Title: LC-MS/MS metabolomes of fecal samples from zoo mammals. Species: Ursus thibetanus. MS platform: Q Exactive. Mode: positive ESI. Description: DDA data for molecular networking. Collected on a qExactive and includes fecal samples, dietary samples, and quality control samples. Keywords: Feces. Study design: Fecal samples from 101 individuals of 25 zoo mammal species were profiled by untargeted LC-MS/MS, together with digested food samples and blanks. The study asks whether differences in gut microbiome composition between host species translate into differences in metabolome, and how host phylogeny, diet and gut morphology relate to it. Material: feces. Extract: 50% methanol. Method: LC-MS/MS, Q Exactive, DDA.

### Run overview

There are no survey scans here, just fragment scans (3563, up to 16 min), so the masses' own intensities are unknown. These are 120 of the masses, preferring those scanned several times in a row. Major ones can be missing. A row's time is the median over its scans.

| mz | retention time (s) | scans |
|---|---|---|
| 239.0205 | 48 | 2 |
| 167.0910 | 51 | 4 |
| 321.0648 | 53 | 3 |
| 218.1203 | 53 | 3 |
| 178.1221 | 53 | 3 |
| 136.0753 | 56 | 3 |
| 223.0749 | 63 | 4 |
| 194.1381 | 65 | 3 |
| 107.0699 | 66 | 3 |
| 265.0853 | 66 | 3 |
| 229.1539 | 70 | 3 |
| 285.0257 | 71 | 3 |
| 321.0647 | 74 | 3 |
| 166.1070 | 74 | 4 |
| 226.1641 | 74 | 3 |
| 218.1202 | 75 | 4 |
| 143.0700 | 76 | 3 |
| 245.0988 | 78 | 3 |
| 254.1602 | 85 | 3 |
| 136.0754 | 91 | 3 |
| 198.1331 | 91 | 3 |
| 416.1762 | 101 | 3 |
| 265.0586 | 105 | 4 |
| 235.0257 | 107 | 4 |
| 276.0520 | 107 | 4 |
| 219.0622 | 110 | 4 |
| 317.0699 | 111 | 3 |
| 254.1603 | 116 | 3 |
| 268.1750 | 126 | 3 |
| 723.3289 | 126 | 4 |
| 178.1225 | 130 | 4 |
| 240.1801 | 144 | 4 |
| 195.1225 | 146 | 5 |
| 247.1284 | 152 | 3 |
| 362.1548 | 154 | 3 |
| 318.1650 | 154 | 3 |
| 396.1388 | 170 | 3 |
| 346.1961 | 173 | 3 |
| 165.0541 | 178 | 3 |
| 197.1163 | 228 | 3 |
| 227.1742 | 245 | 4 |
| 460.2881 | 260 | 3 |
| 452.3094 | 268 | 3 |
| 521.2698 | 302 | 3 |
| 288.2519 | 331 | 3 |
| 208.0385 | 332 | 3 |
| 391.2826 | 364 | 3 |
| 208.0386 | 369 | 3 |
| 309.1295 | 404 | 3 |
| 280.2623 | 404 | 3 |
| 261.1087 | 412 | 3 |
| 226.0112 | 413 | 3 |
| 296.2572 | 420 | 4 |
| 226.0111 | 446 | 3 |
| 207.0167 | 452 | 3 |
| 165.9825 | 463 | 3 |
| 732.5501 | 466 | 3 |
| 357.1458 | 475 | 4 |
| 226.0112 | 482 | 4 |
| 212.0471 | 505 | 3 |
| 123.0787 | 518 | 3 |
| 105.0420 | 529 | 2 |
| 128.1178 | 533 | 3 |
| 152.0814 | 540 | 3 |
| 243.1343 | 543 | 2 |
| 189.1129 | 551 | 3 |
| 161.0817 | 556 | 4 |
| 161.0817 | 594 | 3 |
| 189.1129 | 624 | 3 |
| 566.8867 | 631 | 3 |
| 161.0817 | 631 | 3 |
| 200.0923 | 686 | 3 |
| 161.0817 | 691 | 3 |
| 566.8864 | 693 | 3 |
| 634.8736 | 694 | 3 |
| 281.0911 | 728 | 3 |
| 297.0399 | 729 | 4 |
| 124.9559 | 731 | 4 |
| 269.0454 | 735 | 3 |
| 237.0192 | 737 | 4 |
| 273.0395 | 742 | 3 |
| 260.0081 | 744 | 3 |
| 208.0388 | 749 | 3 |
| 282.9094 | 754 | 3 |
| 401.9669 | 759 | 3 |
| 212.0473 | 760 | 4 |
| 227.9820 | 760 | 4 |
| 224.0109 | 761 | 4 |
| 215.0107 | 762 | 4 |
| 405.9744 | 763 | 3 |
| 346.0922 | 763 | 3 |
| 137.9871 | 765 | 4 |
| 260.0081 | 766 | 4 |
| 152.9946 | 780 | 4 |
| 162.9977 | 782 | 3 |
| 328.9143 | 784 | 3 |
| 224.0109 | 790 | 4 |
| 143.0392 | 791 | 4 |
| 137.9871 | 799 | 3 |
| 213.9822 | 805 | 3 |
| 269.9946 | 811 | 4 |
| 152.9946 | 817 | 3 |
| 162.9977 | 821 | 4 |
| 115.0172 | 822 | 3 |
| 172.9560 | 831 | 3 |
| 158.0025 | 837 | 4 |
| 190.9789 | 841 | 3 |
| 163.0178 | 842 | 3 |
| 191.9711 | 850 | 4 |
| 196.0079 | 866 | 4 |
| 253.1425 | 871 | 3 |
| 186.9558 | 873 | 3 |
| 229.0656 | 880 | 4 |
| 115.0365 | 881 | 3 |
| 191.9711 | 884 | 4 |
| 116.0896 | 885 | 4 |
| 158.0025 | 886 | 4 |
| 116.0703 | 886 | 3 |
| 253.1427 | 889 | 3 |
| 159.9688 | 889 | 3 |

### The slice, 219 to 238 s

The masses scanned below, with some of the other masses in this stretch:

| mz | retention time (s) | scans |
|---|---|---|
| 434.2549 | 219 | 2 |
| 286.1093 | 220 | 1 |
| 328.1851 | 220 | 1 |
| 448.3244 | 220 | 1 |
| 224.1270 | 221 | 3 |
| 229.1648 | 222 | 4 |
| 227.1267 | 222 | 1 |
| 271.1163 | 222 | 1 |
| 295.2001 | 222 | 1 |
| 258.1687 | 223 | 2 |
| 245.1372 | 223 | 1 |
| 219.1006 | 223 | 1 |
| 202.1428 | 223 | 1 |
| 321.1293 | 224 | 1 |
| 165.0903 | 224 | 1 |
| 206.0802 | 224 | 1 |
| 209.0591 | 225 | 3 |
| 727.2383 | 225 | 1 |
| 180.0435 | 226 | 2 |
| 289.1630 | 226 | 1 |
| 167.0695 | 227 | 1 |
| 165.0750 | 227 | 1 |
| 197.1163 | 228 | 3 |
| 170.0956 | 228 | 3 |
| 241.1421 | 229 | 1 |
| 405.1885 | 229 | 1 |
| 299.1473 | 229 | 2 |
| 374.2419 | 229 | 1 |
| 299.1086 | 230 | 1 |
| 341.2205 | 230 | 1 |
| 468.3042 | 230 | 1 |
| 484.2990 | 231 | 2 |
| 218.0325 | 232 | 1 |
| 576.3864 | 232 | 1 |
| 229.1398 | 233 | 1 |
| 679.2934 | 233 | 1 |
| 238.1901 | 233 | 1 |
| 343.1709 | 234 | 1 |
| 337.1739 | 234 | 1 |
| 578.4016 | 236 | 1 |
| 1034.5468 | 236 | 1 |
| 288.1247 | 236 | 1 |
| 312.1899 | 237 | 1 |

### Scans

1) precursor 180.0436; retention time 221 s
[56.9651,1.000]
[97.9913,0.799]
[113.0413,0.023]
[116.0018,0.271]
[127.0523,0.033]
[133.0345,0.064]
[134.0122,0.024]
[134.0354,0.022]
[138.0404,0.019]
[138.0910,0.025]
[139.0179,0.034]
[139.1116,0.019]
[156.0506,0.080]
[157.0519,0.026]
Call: Likely calcium adduct ion: CaC6H10N3O+.

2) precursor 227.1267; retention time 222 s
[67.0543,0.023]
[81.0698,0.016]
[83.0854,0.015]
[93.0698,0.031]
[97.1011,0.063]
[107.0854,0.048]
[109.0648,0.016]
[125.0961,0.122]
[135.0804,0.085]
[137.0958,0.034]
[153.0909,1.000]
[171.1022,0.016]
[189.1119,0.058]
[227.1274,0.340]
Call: Composition C12H19O4+; not identified further.
Peak assignments: 97.1011 C7H13+ | 107.0854 C8H11+ | 125.0961 C8H13O+ | 135.0804 C9H11O+ | 153.0909 C9H13O2+ | 189.1119 C9H17O4+ | 227.1274 C12H19O4+ (precursor)

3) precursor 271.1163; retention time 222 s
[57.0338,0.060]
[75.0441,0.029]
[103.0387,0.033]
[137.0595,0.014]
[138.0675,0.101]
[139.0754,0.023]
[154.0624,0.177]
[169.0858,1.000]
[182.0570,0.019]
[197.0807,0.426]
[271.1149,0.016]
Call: [M+H]+ of C13H18O6; best candidate, uncertain: [2-(3,4,5-trimethoxyphenyl)-1,3-dioxolan-4-yl]methanol, COc1cc(C2OCC(CO)O2)cc(OC)c1OC.
Peak assignments: 57.0338 C3H5O+ | 138.0675 C8H10O2+• | 154.0624 C8H10O3+• | 169.0858 C9H13O3+ | 197.0807 C10H13O4+ | 271.1149 C13H19O6+ (precursor)
Structure candidates for C13H18O6 [M+H]+, most likely first: [2-(3,4,5-trimethoxyphenyl)-1,3-dioxolan-4-yl]methanol, COc1cc(C2OCC(CO)O2)cc(OC)c1OC, p=56% | other, p=44%

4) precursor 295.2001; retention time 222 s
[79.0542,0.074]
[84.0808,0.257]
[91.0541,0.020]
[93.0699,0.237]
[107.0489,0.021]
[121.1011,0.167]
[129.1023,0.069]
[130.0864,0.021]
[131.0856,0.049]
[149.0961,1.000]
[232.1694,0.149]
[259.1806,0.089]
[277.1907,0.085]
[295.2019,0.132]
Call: Ion C16H27N2O3+, likely [M+H]+ of C16H26N2O3; structure open.
Peak assignments: 79.0542 C6H7+ | 84.0808 C5H10N+ | 93.0699 C7H9+ | 121.1011 C9H13+ | 129.1023 C6H13N2O+ | 131.0856 C10H11+ | 149.0961 C10H13O+ | 232.1694 C15H22NO+ | 259.1806 C16H23N2O+ | 277.1907 C16H25N2O2+ | 295.2019 C16H27N2O3+ (precursor)

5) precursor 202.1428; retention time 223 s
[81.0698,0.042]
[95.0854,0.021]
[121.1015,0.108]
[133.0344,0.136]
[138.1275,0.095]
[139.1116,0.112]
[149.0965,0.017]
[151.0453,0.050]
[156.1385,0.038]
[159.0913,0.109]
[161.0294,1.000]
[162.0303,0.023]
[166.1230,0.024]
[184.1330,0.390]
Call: Ion C10H20NO3+, likely [M+H]+ of C10H19NO3; structure open. Much of the strong signal is not assigned to this ion.

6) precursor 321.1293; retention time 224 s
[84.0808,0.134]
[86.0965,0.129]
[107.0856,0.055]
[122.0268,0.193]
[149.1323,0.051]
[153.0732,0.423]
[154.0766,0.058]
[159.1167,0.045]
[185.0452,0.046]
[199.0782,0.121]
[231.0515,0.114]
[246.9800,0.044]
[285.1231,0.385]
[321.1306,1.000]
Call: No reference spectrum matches. No confident formula. Small ions: 159.1167 C12H15+, 149.1323 C11H17+, 107.0856 C8H11+, 86.0965 C5H12N+, 84.0808 C5H10N+.

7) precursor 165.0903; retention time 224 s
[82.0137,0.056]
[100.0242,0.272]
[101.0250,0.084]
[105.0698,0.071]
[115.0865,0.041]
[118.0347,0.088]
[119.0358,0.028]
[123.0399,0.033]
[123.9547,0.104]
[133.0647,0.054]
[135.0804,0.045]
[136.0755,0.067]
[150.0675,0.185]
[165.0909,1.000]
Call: Composition C10H13O2+; not identified further. A better scan would help confirm this.

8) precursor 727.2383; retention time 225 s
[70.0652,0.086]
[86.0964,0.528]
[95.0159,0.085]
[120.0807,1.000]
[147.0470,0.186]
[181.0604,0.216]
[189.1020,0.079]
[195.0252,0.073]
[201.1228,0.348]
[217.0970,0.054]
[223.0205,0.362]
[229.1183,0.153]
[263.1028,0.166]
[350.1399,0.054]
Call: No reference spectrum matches. No confident formula. Small ions: 120.0807 C8H10N+, 86.0964 C5H12N+, 70.0652 C4H8N+.

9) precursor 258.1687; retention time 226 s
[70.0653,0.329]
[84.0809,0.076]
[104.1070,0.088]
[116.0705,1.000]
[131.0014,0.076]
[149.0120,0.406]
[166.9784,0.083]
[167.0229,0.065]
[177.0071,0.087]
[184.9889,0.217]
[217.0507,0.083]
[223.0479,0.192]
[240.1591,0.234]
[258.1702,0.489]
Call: Ion C13H24NO4+, likely [M+H]+ of C13H23NO4; structure open. Likely class: Carboxylic acids and derivatives.
Peak assignments: 70.0653 C4H8N+ | 84.0809 C5H10N+ | 104.1070 C5H14NO+ | 116.0705 C5H10NO2+ | 240.1591 C13H22NO3+ | 258.1702 C13H24NO4+ (precursor)
Structure candidates for C13H23NO4 [M+H]+, most likely first: CCCCCC(O)CC(=O)N1CCCC1C(=O)O (in silico), p=12% | other, p=88%

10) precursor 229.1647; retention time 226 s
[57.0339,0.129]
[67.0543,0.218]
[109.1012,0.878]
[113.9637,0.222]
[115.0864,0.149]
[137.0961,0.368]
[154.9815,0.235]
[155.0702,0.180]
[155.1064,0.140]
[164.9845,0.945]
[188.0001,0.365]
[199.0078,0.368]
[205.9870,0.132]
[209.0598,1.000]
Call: Composition C10H21N4O2+; not identified further. A better scan would help confirm this.

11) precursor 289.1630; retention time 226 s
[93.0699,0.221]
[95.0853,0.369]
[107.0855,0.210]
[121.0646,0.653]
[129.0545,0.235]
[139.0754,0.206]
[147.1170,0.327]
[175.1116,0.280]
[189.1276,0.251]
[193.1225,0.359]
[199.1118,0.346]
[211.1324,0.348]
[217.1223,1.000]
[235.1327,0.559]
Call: Ion C14H25O6+, likely [M+H]+ of C14H24O6; structure open.
Peak assignments: 93.0699 C7H9+ | 95.0853 C7H11+ | 107.0855 C8H11+ | 121.0646 C8H9O+ | 129.0545 C6H9O3+ | 139.0754 C8H11O2+ | 147.1170 C11H15+ | 175.1116 C12H15O+ | 189.1276 C13H17O+ | 193.1225 C12H17O2+ | 199.1118 C14H15O+ | 211.1324 C12H19O3+ | 217.1223 C14H17O2+ | 235.1327 C14H19O3+
Structure candidates for C14H24O6 [M+H]+, most likely first: 3,10-dihydroxy-4,9-dimethyldodec-6-enedioic acid, CC(CC=CCC(C)C(O)CC(=O)O)C(O)CC(=O)O, p=30% | other, p=70%

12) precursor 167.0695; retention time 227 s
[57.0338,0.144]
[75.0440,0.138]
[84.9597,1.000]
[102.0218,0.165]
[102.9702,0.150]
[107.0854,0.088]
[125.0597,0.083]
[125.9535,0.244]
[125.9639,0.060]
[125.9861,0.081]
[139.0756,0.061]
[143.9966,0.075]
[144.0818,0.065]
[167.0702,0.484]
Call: Ion C9H11O3+, likely [M+H]+ of C9H10O3; structure open. Much of the strong signal is not assigned to this ion.

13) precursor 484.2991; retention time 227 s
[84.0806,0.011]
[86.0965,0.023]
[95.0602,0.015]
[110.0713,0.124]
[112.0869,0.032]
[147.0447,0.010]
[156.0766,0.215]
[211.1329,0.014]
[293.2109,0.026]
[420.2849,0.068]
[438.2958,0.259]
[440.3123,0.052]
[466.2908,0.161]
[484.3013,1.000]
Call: Best ion formula, uncertain: C24H42N3O7+. Another ion of the same compound would help confirm this.
Peak assignments: 84.0806 C5H10N+ | 86.0965 C5H12N+ | 95.0602 C5H7N2+ | 110.0713 C5H8N3+ | 112.0869 C5H10N3+ | 156.0766 C6H10N3O2+ | 211.1329 C12H19O3+ | 293.2109 C18H29O3+ | 420.2849 C23H38N3O4+ | 438.2958 C23H40N3O5+ | 440.3123 C23H42N3O5+ | 466.2908 C24H40N3O6+ | 484.3013 C24H42N3O7+ (precursor)

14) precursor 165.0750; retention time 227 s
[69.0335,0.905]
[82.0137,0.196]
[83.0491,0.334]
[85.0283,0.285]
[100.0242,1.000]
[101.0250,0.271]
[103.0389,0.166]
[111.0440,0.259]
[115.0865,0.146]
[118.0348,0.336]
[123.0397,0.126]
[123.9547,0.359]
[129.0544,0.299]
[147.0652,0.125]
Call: Ion C6H13O5+, likely [M+H]+ of C6H12O5; structure open. Much of the strong signal is not assigned to this ion.

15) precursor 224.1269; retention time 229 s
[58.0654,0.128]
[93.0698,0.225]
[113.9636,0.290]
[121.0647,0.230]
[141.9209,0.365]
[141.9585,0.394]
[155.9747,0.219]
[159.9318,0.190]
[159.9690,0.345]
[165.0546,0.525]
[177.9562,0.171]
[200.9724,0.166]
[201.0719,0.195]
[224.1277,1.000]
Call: Best ion formula, uncertain: C12H18NO3+. Another ion of the same compound would help confirm this. Much of the strong signal is not assigned to this ion.

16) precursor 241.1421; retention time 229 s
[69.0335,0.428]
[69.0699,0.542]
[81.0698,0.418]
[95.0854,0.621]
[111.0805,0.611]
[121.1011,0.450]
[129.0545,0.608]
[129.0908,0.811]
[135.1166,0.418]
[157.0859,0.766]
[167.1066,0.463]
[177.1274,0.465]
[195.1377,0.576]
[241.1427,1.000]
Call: Ion C13H21O4+, likely [M+H]+ of C13H20O4; structure open.
Peak assignments: 69.0335 C4H5O+ | 69.0699 C5H9+ | 81.0698 C6H9+ | 95.0854 C7H11+ | 111.0805 C7H11O+ | 121.1011 C9H13+ | 129.0545 C6H9O3+ | 129.0908 C7H13O2+ | 135.1166 C10H15+ | 157.0859 C8H13O3+ | 167.1066 C10H15O2+ | 177.1274 C12H17O+ | 195.1377 C12H19O2+ | 241.1427 C13H21O4+ (precursor)

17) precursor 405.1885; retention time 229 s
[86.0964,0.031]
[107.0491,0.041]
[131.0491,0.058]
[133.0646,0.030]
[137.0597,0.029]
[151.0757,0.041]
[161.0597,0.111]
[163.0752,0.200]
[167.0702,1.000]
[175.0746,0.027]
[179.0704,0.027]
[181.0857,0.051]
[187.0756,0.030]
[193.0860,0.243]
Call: Composition C22H29O7+; not identified further.
Peak assignments: 107.0491 C7H7O+ | 131.0491 C9H7O+ | 151.0757 C9H11O2+ | 161.0597 C10H9O2+ | 163.0752 C10H11O2+ | 167.0702 C9H11O3+ | 181.0857 C10H13O3+ | 193.0860 C11H13O3+

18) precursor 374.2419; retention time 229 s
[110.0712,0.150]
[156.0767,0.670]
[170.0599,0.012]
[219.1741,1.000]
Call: Ion C21H32N3O3+, likely [M+H]+ of C21H31N3O3; structure open. Likely class: Carboxylic acids and derivatives.
Peak assignments: 110.0712 C5H8N3+ | 156.0767 C6H10N3O2+ | 219.1741 C15H23O+
Structure candidates for C21H31N3O3 [M+H]+, most likely first: CC(C)(C)c1cc(CNC(Cc2cnc[nH]2)C(=O)O)cc(C(C)(C)C)c1O (in silico), p=20% | other, p=80%

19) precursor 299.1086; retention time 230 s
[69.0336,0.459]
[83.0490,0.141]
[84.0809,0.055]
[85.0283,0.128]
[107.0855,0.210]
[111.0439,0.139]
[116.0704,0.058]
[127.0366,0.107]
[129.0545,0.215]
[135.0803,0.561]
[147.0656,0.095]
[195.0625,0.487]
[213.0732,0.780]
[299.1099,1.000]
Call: [M+Na]+ of C12H20O7; best candidate, uncertain: 3R-[3R-(3R-Hydroxybutyryloxy)-butyryloxy)buteric acid, CC(O)CC(=O)OC(C)CC(=O)OC(C)CC(=O)O.
Peak assignments: 69.0336 C4H5O+ | 83.0490 C5H7O+ | 85.0283 C4H5O2+ | 107.0855 C8H11+ | 111.0439 C6H7O2+ | 127.0366 C4H8NaO3+ | 129.0545 C6H9O3+ | 135.0803 C9H11O+ | 147.0656 C6H11O4+ | 195.0625 C8H12NaO4+ | 213.0732 C8H14NaO5+ | 299.1099 C12H20NaO7+ (precursor)
Structure candidates for C12H20O7 [M+Na]+, most likely first: 3R-[3R-(3R-Hydroxybutyryloxy)-butyryloxy)buteric acid, CC(O)CC(=O)OC(C)CC(=O)OC(C)CC(=O)O, p=70% | other, p=30%

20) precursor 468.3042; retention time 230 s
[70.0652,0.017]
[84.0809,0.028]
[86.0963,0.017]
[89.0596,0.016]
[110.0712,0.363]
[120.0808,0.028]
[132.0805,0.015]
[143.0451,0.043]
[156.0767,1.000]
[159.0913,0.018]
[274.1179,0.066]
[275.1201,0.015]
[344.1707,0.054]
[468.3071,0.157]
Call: Ion C24H42N3O6+, likely [M+H]+ of C24H41N3O6; structure open. Likely class: Carboxylic acids and derivatives.
Peak assignments: 110.0712 C5H8N3+ | 143.0451 C5H7N2O3+ | 156.0767 C6H10N3O2+ | 468.3071 C24H42N3O6+ (precursor)

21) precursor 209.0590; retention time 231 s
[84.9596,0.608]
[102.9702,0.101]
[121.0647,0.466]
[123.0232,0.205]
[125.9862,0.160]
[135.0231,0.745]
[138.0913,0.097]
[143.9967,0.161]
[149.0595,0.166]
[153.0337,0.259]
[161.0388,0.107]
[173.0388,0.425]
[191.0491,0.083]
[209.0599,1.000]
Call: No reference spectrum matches. No confident formula. Neutral losses: H2O to 191.0491, 2 H2O to 173.0388. Small ions: 121.0647 C8H9O+.

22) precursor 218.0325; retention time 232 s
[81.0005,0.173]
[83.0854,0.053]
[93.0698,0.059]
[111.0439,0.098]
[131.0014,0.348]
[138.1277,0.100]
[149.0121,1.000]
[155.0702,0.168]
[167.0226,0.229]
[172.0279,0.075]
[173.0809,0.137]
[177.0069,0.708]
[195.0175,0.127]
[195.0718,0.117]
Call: Reads as metal adduct ion.

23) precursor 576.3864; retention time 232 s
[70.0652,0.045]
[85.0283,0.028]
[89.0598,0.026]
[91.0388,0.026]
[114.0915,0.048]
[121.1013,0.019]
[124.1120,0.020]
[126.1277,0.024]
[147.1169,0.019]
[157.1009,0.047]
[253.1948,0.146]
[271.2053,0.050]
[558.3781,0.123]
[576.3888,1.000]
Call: Composition C33H54NO7+; not identified further. Likely class: Steroids and steroid derivatives.
Peak assignments: 70.0652 C4H8N+ | 85.0283 C4H5O2+ | 91.0388 C3H7O3+ | 114.0915 C6H12NO+ | 121.1013 C9H13+ | 124.1120 C8H14N+ | 126.1277 C8H16N+ | 147.1169 C11H15+ | 157.1009 C12H13+ | 253.1948 C19H25+ | 271.2053 C19H27O+ | 558.3781 C33H52NO6+ | 576.3888 C33H54NO7+ (precursor)

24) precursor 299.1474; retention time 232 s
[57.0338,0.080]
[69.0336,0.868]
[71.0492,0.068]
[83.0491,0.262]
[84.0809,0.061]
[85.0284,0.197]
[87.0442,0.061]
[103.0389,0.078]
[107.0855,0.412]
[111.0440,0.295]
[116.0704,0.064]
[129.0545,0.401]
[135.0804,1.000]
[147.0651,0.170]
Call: Ion C15H23O6+, likely [M+H]+ of C15H22O6; structure open.
Peak assignments: 57.0338 C3H5O+ | 69.0336 C4H5O+ | 71.0492 C4H7O+ | 83.0491 C5H7O+ | 85.0284 C4H5O2+ | 87.0442 C4H7O2+ | 103.0389 C4H7O3+ | 107.0855 C8H11+ | 111.0440 C6H7O2+ | 129.0545 C6H9O3+ | 135.0804 C9H11O+ | 147.0651 C6H11O4+
Structure candidates for C15H22O6 [M+H]+, most likely first: Cc1ccc(C2OCC(O)C(C(O)C(O)CO)O2)cc1C, p=14% | Cc1ccc(C2OC(CO)C(O)C(C(O)CO)O2)cc1C, p=11% | Cc1ccc(C2OCC(O)C(C(O)C(O)CO)O2)c(C)c1, p=5% | other, p=70%

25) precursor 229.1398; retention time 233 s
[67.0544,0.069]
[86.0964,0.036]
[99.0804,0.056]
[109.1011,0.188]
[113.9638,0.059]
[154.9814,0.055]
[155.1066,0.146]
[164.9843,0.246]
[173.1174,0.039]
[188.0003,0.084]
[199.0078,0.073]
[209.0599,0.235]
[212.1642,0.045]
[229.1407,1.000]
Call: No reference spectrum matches. No confident formula.

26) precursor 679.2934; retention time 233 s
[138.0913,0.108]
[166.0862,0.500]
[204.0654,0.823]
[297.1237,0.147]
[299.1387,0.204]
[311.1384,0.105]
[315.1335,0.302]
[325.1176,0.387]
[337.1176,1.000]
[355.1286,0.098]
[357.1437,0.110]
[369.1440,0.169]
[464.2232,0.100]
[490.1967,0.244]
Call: [M+H]+ of C35H42N4O10; best candidate, uncertain: Hv-NCC-1, COC(=O)C1C(=O)c2c([nH]c(Cc3[nH]c(C=O)c(C)c3CCO)c2C)C1c1[nH]c(CC2NC(=O)C(C(O)CO)=C2C)c(C)c1CCC(=O)O.
Peak assignments: 138.0913 C8H12NO+ | 166.0862 C9H12NO2+ | 204.0654 C11H10NO3+ | 297.1237 C17H17N2O3+ | 299.1387 C17H19N2O3+ | 311.1384 C18H19N2O3+ | 315.1335 C17H19N2O4+ | 325.1176 C18H17N2O4+ | 337.1176 C19H17N2O4+ | 355.1286 C19H19N2O5+ | 357.1437 C19H21N2O5+ | 369.1440 C20H21N2O5+ | 490.1967 C27H28N3O6+
Structure candidates for C35H42N4O10 [M+H]+, most likely first: Hv-NCC-1, COC(=O)C1C(=O)c2c([nH]c(Cc3[nH]c(C=O)c(C)c3CCO)c2C)C1c1[nH]c(CC2NC(=O)C(C(O)CO)=C2C)c(C)c1CCC(=O)O, p=56% | other, p=44%

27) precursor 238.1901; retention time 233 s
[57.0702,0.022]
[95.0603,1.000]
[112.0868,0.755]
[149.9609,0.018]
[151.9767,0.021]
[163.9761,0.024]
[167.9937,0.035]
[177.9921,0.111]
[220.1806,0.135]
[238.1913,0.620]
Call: Ion C13H24N3O+, likely [M+H]+ of C13H23N3O; structure open. Likely class: Fatty Acyls.
Peak assignments: 95.0603 C5H7N2+ | 112.0868 C5H10N3+ | 220.1806 C13H22N3+ | 238.1913 C13H24N3O+ (precursor)

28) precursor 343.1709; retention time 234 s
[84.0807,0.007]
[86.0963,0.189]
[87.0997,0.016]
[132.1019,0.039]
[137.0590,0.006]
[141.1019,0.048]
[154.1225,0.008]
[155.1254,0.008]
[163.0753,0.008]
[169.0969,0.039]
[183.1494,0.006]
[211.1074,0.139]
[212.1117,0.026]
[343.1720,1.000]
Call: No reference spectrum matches. Formula candidates: C13H23N6O5+ 0.33. Small ions: 141.1019 C7H13N2O+, 132.1019 C6H14NO2+, 86.0963 C5H12N+.

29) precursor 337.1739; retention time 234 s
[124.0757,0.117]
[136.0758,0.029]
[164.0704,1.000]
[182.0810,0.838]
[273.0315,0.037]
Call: Best ion formula, uncertain: C17H25N2O5+.
Peak assignments: 124.0757 C7H10NO+ | 164.0704 C9H10NO2+ | 182.0810 C9H12NO3+

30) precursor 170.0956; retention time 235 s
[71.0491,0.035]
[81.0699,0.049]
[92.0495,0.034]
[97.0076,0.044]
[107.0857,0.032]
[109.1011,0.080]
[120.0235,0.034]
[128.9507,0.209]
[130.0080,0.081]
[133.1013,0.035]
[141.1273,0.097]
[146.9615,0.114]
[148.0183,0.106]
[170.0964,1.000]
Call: Best ion formula, uncertain: C12H12N+.

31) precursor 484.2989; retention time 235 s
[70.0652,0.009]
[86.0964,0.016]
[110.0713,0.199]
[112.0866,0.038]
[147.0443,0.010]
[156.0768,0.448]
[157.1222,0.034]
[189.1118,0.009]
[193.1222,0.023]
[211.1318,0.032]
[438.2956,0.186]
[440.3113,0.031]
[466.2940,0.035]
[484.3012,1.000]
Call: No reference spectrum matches. Formula candidates: C24H42N3O7+ 0.57. Top candidate: [M+H]+ of C24H41N3O7. Assuming C24H42N3O7+: assigned ions: 440.3113 C23H42N3O5+, 438.2956 C23H40N3O5+, 193.1222 C12H17O2+, 157.1222 C9H17O2+, 156.0768 C6H10N3O2+, 112.0866 C5H10N3+, 110.0713 C5H8N3+. Neutral losses: CH2O2 to 438.2956.

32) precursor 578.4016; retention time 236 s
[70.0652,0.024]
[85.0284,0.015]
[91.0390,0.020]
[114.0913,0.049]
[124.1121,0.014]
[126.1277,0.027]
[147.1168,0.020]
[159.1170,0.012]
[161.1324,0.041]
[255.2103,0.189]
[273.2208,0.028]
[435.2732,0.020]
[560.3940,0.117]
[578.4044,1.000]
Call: Ion C33H56NO7+, likely [M+H]+ of C33H55NO7; structure open. Likely class: Steroids and steroid derivatives.
Peak assignments: 70.0652 C4H8N+ | 85.0284 C4H5O2+ | 91.0390 C3H7O3+ | 114.0913 C6H12NO+ | 124.1121 C8H14N+ | 126.1277 C8H16N+ | 147.1168 C11H15+ | 159.1170 C12H15+ | 161.1324 C12H17+ | 255.2103 C19H27+ | 273.2208 C19H29O+ | 435.2732 C25H39O6+ | 560.3940 C33H54NO6+ | 578.4044 C33H56NO7+ (precursor)
Structure candidates for C33H55NO7 [M+H]+, most likely first: CC1CCC2(NC1)OC1CC3C4CCC5CC(OC6OC(CO)C(O)C(O)C6O)CCC5(C)C4CCC3(C)C1C2C, p=46% | other, p=54%

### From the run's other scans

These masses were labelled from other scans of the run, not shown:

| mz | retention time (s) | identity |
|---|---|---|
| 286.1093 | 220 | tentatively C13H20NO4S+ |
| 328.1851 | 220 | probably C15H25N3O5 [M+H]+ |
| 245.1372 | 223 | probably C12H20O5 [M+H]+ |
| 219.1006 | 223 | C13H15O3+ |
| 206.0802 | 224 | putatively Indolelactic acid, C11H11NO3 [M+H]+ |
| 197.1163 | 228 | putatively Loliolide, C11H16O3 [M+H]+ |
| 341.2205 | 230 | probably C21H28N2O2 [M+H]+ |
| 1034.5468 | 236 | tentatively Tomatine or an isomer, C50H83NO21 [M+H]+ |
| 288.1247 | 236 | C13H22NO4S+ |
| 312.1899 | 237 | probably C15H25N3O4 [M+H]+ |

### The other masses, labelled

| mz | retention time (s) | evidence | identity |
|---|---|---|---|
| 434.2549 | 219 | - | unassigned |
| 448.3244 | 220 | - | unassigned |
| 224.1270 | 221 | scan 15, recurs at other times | tentatively C12H18NO3+ (the spectrum may be mixed) (perhaps background, or a peak's tail) |
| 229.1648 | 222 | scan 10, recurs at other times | probably C10H21N4O2+ (perhaps background, or a peak's tail) |
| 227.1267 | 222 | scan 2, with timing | probably [M+H-H2O]+ of the molecule that gives 245.1372 (C12H20O5) |
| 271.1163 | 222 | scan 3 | tentatively [2-(3,4,5-trimethoxyphenyl)-1,3-dioxolan-4-yl]methanol, C13H18O6 [M+H]+ |
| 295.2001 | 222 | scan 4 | probably C16H26N2O3 [M+H]+ |
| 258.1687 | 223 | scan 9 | probably C13H23NO4 [M+H]+ |
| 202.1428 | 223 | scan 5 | probably C10H19NO3 [M+H]+ (the spectrum may be mixed) |
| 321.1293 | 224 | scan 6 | unassigned |
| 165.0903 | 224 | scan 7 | probably C10H13O2+ |
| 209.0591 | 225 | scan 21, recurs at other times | unassigned (perhaps background, or a peak's tail) |
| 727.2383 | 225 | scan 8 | unassigned |
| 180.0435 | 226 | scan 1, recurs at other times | probably a calcium adduct ion (perhaps background, or a peak's tail) |
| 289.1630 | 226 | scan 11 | probably C14H24O6 [M+H]+ |
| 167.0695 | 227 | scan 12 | probably C9H10O3 [M+H]+ (the spectrum may be mixed) |
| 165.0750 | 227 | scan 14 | probably C6H12O5 [M+H]+ (the spectrum may be mixed) |
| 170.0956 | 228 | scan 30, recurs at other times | tentatively C12H12N+ (perhaps background, or a peak's tail) |
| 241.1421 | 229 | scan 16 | probably C13H20O4 [M+H]+ |
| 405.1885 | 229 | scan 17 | C22H29O7+ |
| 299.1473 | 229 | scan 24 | probably C15H22O6 [M+H]+ |
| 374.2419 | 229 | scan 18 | probably C21H31N3O3 [M+H]+ |
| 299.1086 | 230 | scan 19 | tentatively 3R-[3R-(3R-Hydroxybutyryloxy)-butyryloxy)buteric acid, C12H20O7 [M+Na]+ |
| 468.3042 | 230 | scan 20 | probably C24H41N3O6 [M+H]+ |
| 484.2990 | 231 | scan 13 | tentatively C24H42N3O7+ |
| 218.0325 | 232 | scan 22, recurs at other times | probably a metal adduct ion (perhaps background, or a peak's tail) |
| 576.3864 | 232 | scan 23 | C33H54NO7+ |
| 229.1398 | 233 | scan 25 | unassigned |
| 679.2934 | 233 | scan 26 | tentatively Hv-NCC-1, C35H42N4O10 [M+H]+ |
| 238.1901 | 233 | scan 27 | probably C13H23N3O [M+H]+ |
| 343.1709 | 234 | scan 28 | unassigned |
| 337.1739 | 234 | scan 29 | tentatively C17H25N2O5+ |
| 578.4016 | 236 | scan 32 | probably C33H55NO7 [M+H]+ |

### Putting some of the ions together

- At 223 s, 2 masses probably come from one molecule, C12H20O5: 245.1372 [M+H]+ and 227.1267 [M+H-H2O]+.